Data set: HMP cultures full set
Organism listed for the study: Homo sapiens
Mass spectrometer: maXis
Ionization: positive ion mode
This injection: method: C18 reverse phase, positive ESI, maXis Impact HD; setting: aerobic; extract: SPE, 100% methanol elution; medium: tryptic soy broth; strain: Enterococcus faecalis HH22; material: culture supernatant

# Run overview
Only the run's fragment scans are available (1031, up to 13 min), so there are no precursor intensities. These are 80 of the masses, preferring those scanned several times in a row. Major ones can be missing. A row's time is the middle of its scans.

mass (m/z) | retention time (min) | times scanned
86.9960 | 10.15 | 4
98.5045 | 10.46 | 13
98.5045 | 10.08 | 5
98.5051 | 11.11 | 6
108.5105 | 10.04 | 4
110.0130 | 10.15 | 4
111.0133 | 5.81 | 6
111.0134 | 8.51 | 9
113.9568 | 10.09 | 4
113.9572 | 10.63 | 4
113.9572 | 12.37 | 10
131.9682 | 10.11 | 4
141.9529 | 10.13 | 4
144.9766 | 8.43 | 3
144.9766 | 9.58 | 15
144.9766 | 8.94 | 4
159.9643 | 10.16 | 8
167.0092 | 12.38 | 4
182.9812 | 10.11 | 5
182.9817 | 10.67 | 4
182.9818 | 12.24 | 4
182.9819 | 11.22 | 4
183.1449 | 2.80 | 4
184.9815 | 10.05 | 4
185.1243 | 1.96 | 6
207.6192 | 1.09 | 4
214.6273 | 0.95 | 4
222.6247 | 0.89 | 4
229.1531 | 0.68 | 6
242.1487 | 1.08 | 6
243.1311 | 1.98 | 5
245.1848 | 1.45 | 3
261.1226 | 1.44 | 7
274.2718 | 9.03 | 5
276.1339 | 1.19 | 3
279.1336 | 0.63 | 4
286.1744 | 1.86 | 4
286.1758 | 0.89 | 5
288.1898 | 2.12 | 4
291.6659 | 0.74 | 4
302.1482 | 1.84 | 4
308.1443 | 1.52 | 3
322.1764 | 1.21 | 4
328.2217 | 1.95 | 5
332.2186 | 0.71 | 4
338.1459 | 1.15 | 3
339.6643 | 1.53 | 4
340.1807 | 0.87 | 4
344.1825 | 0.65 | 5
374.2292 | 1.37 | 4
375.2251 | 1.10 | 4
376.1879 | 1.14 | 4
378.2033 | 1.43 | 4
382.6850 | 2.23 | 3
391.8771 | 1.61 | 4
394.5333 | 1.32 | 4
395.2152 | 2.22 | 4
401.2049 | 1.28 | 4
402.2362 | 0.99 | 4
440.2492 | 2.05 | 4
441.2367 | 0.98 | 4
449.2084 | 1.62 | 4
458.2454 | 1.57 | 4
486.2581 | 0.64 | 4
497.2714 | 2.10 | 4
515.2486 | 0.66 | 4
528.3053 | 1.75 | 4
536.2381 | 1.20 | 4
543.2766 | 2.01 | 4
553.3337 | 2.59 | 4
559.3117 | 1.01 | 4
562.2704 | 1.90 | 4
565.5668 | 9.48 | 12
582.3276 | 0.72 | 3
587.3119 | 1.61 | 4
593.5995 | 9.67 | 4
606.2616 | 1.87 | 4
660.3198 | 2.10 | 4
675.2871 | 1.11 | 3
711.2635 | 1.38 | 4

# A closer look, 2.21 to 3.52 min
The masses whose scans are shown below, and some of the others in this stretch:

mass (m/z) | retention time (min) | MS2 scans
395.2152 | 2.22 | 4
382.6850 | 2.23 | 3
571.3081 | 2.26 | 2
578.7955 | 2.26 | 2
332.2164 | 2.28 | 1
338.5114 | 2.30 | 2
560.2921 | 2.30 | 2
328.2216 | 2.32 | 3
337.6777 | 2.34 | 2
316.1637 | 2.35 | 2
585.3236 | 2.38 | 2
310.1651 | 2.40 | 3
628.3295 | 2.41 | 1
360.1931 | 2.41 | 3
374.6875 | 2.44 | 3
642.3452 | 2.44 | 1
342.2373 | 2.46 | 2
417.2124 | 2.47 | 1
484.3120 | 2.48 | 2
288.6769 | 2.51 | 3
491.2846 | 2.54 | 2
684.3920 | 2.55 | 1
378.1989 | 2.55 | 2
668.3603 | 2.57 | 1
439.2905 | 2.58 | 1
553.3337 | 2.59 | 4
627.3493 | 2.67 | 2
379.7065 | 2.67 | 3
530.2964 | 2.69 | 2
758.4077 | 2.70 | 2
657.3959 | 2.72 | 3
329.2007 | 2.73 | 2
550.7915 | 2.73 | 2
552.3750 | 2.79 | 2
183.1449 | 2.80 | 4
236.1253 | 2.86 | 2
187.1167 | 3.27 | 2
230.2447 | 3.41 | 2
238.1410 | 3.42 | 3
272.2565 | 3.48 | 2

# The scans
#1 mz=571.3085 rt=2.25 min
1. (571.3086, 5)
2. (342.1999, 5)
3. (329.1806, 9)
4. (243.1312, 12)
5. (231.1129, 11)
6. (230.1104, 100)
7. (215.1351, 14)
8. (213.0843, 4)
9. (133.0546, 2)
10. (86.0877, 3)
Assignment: Ion C25H43N6O9+, likely [M+H]+ of C25H42N6O9; structure open.
Peak assignments:
  243.1312 C9H17N5O3+•
  571.3086 C25H43N6O9+ precursor
Candidates for C25H42N6O9 [M+H]+, with the chance of each:
  49% CCC(C)C(NC(=O)C(N)CCC(=O)O)C(=O)NC(C(=O)N1CCCC1C(=O)NC(CC(N)=O)C(=O)O)C(C)C
  51% none of these

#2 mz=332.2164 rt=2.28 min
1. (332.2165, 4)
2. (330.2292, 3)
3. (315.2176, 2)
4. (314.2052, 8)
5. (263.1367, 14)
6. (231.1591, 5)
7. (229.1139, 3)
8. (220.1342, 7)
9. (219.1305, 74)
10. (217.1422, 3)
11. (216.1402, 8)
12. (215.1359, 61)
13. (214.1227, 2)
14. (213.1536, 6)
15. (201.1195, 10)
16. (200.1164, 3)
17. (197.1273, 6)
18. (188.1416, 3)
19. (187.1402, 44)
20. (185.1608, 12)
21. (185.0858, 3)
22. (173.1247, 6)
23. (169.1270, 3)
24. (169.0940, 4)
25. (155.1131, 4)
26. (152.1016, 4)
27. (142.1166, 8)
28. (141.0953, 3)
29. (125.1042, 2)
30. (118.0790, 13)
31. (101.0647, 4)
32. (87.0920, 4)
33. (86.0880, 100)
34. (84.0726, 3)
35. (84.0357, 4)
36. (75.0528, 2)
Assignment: Best ion formula, uncertain: C15H30N3O5+. This scan alone may not settle the call. Some main peaks are unassigned, so the spectrum may be mixed.

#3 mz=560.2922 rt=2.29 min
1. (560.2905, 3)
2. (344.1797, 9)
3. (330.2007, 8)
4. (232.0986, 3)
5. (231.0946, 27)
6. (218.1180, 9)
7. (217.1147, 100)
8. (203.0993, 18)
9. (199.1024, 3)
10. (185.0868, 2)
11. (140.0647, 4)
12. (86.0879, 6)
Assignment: Ion C24H42N5O10+, likely [M+H]+ of C24H41N5O10; structure open.
Peak assignments:
  231.0946 C4H15N4O7+
  330.2007 C15H28N3O5+
  344.1797 C15H26N3O6+
  560.2905 C24H42N5O10+ precursor
Candidates for C24H41N5O10 [M+H]+, with the chance of each:
  12% CCC(C)C(NC(=O)C(CCC(=O)O)NC(=O)C(N)C(C)O)C(=O)N1CCCC1C(=O)NC(C(=O)O)C(C)O (in silico)
  7% CC(C)CC(NC(=O)C(CCC(=O)O)NC(=O)C(N)C(C)O)C(=O)N1CCCC1C(=O)NC(C(=O)O)C(C)O (in silico)
  81% none of these

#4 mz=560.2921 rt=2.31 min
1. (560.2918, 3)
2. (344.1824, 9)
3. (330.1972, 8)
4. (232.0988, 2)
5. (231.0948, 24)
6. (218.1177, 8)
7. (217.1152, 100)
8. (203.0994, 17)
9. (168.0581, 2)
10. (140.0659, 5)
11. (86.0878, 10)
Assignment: Ion C24H42N5O10+, likely [M+H]+ of C24H41N5O10; structure open. Likely class: Polypeptides.
Peak assignments:
  231.0948 C7H13N5O4+•
  330.1972 C10H28N5O7+
  344.1824 C15H26N3O6+
  560.2918 C24H42N5O10+ precursor
Candidates for C24H41N5O10 [M+H]+, with the chance of each:
  12% CCC(C)C(NC(=O)C(CCC(=O)O)NC(=O)C(N)C(C)O)C(=O)N1CCCC1C(=O)NC(C(=O)O)C(C)O (in silico)
  7% CC(C)CC(NC(=O)C(CCC(=O)O)NC(=O)C(N)C(C)O)C(=O)N1CCCC1C(=O)NC(C(=O)O)C(C)O (in silico)
  81% none of these

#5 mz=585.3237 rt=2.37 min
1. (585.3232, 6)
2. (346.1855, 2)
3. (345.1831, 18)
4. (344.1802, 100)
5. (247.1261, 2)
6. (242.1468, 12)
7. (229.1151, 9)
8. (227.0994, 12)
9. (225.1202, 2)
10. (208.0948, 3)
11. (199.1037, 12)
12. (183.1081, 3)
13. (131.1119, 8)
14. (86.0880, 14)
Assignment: Ion C26H45N6O9+, likely [M+H]+ of C26H44N6O9; structure open.
Peak assignments:
  199.1037 C4H15N4O5+
  229.1151 C5H17N4O6+
  242.1468 C6H20N5O5+
  344.1802 C15H26N3O6+
  585.3232 C26H45N6O9+ precursor

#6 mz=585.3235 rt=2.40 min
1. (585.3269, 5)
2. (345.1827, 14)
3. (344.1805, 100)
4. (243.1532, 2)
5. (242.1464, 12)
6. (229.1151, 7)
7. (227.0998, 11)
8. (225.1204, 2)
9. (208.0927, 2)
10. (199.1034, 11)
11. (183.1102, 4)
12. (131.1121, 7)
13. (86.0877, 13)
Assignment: Ion C26H45N6O9+, likely [M+H]+ of C26H44N6O9; structure open.
Peak assignments:
  199.1034 C4H15N4O5+
  229.1151 C5H17N4O6+
  242.1464 C6H20N5O5+
  344.1805 C15H26N3O6+
  585.3269 C26H45N6O9+ precursor

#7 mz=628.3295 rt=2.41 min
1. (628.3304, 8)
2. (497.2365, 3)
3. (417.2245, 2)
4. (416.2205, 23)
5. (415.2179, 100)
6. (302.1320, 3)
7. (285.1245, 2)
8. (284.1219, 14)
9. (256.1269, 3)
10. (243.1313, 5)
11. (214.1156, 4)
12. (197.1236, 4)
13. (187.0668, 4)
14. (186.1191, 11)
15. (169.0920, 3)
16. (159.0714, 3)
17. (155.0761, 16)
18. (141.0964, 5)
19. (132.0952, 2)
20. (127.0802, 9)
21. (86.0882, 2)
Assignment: Ion C27H46N7O10+, likely [M+H]+ of C27H45N7O10; structure open.
Peak assignments:
  197.1236 C5H17N4O4+
  415.2179 C18H31N4O7+
  628.3304 C27H46N7O10+ precursor
Candidates for C27H45N7O10 [M+H]+, with the chance of each:
  8% CCC(C)C(NC(=O)C(CCC(=O)O)NC(=O)CNC(=O)C1CCCN1C(=O)C(NC(=O)C(N)CC(N)=O)C(C)C)C(=O)O (in silico)
  3% CC(C)CC(NC(=O)C(CCC(=O)O)NC(=O)CNC(=O)C1CCCN1C(=O)C(NC(=O)C(N)CC(N)=O)C(C)C)C(=O)O (in silico)
  89% none of these

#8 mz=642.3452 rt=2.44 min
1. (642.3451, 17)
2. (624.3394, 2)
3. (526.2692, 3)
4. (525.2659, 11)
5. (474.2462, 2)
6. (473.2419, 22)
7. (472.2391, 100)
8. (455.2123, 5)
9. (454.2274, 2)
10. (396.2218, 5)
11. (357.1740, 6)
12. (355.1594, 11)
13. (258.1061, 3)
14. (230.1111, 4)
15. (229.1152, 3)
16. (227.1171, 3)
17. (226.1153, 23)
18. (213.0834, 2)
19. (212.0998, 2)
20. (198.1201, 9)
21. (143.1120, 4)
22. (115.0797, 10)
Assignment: Ion C28H48N7O10+, likely [M+H]+ of C28H47N7O10; structure open.
Peak assignments:
  455.2123 C20H31N4O8+
  642.3451 C28H48N7O10+ precursor

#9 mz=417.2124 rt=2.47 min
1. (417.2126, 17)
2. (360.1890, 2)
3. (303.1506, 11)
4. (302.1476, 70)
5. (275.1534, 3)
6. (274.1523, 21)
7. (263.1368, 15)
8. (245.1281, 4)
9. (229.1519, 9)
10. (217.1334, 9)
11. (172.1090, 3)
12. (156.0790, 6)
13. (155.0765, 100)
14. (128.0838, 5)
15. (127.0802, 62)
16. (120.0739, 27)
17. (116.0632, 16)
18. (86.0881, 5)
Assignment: Ion C21H29N4O5+, likely [M+H]+ of C21H28N4O5; structure open. Likely class: Polypeptides.
Peak assignments:
  217.1334 C13H17N2O+
  245.1281 C14H17N2O2+
  263.1368 C14H19N2O3+
  274.1523 C15H20N3O2+
  302.1476 C16H20N3O3+
  417.2126 C21H29N4O5+ precursor
Candidates for C21H28N4O5 [M+H]+, with the chance of each:
  15% NCC(=O)N1CCCC1C(=O)NC(Cc1ccccc1)C(=O)N1CCCC1C(=O)O (in silico)
  85% none of these

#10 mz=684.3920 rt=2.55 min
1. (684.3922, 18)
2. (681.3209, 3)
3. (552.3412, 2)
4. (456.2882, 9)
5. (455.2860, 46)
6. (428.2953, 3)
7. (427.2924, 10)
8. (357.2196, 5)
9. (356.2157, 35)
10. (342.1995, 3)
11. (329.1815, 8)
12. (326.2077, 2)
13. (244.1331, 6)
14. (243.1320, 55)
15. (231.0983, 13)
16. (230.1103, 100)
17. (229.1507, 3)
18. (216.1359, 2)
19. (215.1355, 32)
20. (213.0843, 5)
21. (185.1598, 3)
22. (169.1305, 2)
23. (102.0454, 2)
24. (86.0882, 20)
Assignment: Ion C31H54N7O10+, likely [M+H]+ of C31H53N7O10; structure open. Likely class: Carboxylic acids and derivatives.

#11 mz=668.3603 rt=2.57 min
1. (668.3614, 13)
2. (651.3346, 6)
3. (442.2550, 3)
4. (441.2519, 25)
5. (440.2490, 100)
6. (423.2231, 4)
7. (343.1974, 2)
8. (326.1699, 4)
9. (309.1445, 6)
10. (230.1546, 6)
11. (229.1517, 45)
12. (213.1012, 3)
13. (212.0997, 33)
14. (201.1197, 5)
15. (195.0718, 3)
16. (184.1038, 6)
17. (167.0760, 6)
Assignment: Ion C30H50N7O10+, likely [M+H]+ of C30H49N7O10; structure open. Likely class: Peptidomimetics.
Peak assignments:
  651.3346 C30H47N6O10+ loss of NH3
  668.3614 C30H50N7O10+ precursor

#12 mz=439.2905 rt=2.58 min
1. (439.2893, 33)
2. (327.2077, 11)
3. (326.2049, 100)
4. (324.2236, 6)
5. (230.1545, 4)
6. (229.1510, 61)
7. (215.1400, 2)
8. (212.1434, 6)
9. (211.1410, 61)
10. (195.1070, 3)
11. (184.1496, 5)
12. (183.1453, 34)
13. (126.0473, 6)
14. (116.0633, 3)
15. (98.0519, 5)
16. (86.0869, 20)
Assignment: Ion C22H39N4O5+, likely [M+H]+ of C22H38N4O5; structure open.
Peak assignments:
  211.1410 C6H19N4O4+
  326.2049 C16H28N3O4+
  439.2893 C22H39N4O5+ precursor
Candidates for C22H38N4O5 [M+H]+, with the chance of each:
  9% CC(C)CC(N)C(=O)N1CCCC1C(=O)N1CCCC1C(=O)NC(CC(C)C)C(=O)O
  7% CCC(C)C(N)C(=O)N1CCCC1C(=O)N1CCCC1C(=O)NC(CC(C)C)C(=O)O (in silico)
  4% CCC(C)C(NC(=O)C1CCCN1C(=O)C1CCCN1C(=O)C(N)CC(C)C)C(=O)O (in silico)
  4% CCC(C)C(N)C(=O)N1CCCC1C(=O)N1CCCC1C(=O)NC(C(=O)O)C(C)CC (in silico)
  76% none of these

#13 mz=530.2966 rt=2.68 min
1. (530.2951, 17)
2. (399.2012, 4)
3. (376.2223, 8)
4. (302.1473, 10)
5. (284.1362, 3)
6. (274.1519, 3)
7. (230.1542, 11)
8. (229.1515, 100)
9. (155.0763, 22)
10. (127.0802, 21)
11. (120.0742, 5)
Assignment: Ion C27H40N5O6+, likely [M+H]+ of C27H39N5O6; structure open. Likely class: Polypeptides.
Peak assignments:
  376.2223 C20H30N3O4+
  530.2951 C27H40N5O6+ precursor
Candidates for C27H39N5O6 [M+H]+, with the chance of each:
  45% CCC(C)C(NC(=O)C1CCCN1C(=O)C(Cc1ccccc1)NC(=O)C1CCCN1C(=O)CN)C(=O)O
  14% CC(C)CC(NC(=O)C1CCCN1C(=O)C(Cc1ccccc1)NC(=O)C1CCCN1C(=O)CN)C(=O)O
  41% none of these

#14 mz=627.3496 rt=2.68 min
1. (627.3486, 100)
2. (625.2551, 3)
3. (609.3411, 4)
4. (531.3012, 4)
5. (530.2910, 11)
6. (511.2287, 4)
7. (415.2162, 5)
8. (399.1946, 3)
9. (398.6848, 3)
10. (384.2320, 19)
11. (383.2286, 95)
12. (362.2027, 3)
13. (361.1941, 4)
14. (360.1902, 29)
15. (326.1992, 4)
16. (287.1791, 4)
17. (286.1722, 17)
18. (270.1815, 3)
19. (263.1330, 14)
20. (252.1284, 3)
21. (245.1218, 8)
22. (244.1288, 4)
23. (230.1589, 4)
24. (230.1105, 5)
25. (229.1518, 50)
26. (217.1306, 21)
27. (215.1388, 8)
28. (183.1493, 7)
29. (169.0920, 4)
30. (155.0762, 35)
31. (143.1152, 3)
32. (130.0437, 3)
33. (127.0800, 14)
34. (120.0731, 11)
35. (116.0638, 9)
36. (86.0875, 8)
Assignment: Ion C32H47N6O7+, likely [M+H]+ of C32H46N6O7; structure open. Likely class: Polypeptides.
Peak assignments:
  183.1493 C10H19N2O+
  215.1388 C10H19N2O3+
  245.1218 C9H17N4O4+
  263.1330 C9H19N4O5+
  286.1722 C8H24N5O6+
  287.1791 C22H23+
  360.1902 C19H26N3O4+
  383.2286 C18H31N4O5+
  415.2162 C18H31N4O7+
  530.2910 C31H38N4O4+•
  531.3012 C29H43N2O7+ loss of C3H4N4
  609.3411 C32H45N6O6+ loss of H2O
  627.3486 C32H47N6O7+ precursor
Candidates for C32H46N6O7 [M+H]+, with the chance of each:
  52% Isoleucine, L-prolyl-phenylalanyl-prolylglycyl-prolyl-, CCC(C)C(NC(=O)C1CCCN1C(=O)CNC(=O)C1CCCN1C(=O)C(Cc1ccccc1)NC(=O)C1CCCN1)C(=O)O
  5% CC(C)CC(NC(=O)C1CCCN1C(=O)CNC(=O)C1CCCN1C(=O)C(Cc1ccccc1)NC(=O)C1CCCN1)C(=O)O (in silico)
  43% none of these

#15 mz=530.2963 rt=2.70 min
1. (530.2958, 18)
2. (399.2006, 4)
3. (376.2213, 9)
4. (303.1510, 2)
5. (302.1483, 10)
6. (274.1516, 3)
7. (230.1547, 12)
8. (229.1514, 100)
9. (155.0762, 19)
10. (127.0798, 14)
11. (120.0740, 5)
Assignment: Ion C27H40N5O6+, likely [M+H]+ of C27H39N5O6; structure open. Likely class: Polypeptides.
Peak assignments:
  302.1483 C16H20N3O3+
  376.2213 C20H30N3O4+
  399.2006 C21H27N4O4+
  530.2958 C27H40N5O6+ precursor
Candidates for C27H39N5O6 [M+H]+, with the chance of each:
  45% CCC(C)C(NC(=O)C1CCCN1C(=O)C(Cc1ccccc1)NC(=O)C1CCCN1C(=O)CN)C(=O)O
  14% CC(C)CC(NC(=O)C1CCCN1C(=O)C(Cc1ccccc1)NC(=O)C1CCCN1C(=O)CN)C(=O)O
  41% none of these

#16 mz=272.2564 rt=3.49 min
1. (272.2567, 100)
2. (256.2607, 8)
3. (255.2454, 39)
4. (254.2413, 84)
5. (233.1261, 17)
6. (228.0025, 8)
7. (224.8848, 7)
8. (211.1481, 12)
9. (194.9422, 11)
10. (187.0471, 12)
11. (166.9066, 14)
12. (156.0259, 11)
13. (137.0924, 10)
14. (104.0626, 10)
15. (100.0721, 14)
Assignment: Ion formula C16H34NO2+; adduct and structure open. This scan alone may not settle the call. Some main peaks are unassigned, so the spectrum may be mixed.

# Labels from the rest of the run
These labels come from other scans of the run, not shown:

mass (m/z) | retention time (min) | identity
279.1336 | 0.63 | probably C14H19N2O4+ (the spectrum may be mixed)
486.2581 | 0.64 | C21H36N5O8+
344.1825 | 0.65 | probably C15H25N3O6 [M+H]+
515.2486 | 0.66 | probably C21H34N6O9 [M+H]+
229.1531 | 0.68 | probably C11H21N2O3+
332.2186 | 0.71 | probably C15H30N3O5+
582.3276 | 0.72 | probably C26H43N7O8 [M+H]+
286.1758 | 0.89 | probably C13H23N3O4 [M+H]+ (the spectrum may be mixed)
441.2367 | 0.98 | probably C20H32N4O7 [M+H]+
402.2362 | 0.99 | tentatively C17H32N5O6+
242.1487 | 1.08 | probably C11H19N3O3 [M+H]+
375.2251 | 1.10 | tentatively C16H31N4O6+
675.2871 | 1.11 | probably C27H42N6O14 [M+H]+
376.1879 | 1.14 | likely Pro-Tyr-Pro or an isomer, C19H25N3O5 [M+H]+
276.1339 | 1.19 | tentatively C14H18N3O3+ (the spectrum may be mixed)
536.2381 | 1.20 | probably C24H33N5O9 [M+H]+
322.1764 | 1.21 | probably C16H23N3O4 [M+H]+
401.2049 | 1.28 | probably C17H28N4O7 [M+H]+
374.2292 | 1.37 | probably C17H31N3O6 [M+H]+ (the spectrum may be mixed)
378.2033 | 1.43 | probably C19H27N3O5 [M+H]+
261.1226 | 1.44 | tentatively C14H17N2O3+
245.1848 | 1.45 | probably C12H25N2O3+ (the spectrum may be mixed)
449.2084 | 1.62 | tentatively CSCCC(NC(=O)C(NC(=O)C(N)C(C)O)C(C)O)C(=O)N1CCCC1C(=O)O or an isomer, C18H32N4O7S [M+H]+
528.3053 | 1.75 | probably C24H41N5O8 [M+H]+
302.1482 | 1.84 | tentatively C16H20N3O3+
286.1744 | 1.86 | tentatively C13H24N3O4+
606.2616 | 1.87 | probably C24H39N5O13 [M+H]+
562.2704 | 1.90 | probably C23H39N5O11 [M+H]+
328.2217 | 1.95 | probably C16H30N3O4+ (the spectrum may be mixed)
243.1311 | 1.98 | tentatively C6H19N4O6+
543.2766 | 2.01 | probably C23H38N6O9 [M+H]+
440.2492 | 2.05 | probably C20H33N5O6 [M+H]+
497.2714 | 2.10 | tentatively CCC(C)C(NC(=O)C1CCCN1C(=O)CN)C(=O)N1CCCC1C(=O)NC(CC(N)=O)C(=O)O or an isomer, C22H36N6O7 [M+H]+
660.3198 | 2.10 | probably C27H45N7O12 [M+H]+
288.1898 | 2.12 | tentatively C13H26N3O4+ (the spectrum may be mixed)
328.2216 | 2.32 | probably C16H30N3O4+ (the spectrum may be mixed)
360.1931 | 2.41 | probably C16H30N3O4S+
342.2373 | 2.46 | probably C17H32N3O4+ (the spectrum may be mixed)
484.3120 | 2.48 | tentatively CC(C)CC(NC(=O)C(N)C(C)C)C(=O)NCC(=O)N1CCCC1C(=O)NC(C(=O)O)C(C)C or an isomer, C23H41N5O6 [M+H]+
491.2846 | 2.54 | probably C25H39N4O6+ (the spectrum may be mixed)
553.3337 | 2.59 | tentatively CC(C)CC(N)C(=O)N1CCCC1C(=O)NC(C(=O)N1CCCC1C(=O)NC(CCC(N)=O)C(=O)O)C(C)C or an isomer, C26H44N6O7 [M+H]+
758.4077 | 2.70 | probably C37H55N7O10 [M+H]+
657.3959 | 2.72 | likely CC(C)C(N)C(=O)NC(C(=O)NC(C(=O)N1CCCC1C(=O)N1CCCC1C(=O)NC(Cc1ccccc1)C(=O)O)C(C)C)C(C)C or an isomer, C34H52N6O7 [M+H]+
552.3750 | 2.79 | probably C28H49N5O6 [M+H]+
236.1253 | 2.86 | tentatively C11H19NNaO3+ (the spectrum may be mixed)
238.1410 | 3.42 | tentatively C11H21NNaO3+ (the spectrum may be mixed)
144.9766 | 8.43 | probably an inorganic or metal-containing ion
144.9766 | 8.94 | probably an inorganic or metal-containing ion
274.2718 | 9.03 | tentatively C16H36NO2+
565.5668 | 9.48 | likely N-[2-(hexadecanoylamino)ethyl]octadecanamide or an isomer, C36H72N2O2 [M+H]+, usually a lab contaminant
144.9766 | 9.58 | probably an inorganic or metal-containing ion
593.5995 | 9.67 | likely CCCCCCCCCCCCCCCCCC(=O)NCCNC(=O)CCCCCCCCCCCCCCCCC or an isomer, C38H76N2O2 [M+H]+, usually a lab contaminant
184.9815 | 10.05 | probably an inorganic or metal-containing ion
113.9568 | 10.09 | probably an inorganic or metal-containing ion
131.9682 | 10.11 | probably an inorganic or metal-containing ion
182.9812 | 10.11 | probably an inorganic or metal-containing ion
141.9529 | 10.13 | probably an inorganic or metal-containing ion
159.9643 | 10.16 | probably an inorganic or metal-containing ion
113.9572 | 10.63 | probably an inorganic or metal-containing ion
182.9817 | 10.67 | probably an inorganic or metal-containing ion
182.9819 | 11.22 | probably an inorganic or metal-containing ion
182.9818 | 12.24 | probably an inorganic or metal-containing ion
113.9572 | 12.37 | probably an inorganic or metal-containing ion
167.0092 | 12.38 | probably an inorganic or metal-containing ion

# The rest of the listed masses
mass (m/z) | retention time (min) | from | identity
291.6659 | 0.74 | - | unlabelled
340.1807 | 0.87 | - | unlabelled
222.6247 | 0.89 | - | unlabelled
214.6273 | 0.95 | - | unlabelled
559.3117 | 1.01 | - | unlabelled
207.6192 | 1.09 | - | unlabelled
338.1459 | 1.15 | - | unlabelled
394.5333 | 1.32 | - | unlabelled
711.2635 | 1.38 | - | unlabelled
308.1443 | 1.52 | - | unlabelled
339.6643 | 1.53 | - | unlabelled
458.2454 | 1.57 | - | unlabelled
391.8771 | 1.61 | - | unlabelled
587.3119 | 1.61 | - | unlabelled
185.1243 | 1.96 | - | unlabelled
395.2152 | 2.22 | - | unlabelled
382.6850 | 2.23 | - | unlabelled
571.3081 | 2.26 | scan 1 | probably C25H42N6O9 [M+H]+
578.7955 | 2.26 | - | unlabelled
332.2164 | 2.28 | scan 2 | tentatively C15H30N3O5+ (the spectrum may be mixed)
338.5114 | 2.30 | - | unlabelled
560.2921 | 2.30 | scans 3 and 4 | probably C24H41N5O10 [M+H]+
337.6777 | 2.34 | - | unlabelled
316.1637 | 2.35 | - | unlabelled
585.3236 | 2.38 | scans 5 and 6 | probably C26H44N6O9 [M+H]+
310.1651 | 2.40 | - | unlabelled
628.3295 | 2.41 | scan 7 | probably C27H45N7O10 [M+H]+
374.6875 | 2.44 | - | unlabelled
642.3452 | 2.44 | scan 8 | probably C28H47N7O10 [M+H]+
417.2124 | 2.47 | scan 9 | probably C21H28N4O5 [M+H]+
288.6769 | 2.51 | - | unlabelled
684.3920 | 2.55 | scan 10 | probably C31H53N7O10 [M+H]+
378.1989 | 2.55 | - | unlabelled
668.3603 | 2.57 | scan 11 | probably C30H49N7O10 [M+H]+
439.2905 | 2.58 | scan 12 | probably C22H38N4O5 [M+H]+
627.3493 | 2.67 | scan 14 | probably C32H46N6O7 [M+H]+
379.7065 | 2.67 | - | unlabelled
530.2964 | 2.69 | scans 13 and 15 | probably C27H39N5O6 [M+H]+
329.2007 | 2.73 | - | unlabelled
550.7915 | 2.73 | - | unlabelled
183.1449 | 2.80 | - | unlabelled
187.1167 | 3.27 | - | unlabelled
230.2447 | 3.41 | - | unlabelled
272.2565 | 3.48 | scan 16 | probably C16H34NO2+ (the spectrum may be mixed)
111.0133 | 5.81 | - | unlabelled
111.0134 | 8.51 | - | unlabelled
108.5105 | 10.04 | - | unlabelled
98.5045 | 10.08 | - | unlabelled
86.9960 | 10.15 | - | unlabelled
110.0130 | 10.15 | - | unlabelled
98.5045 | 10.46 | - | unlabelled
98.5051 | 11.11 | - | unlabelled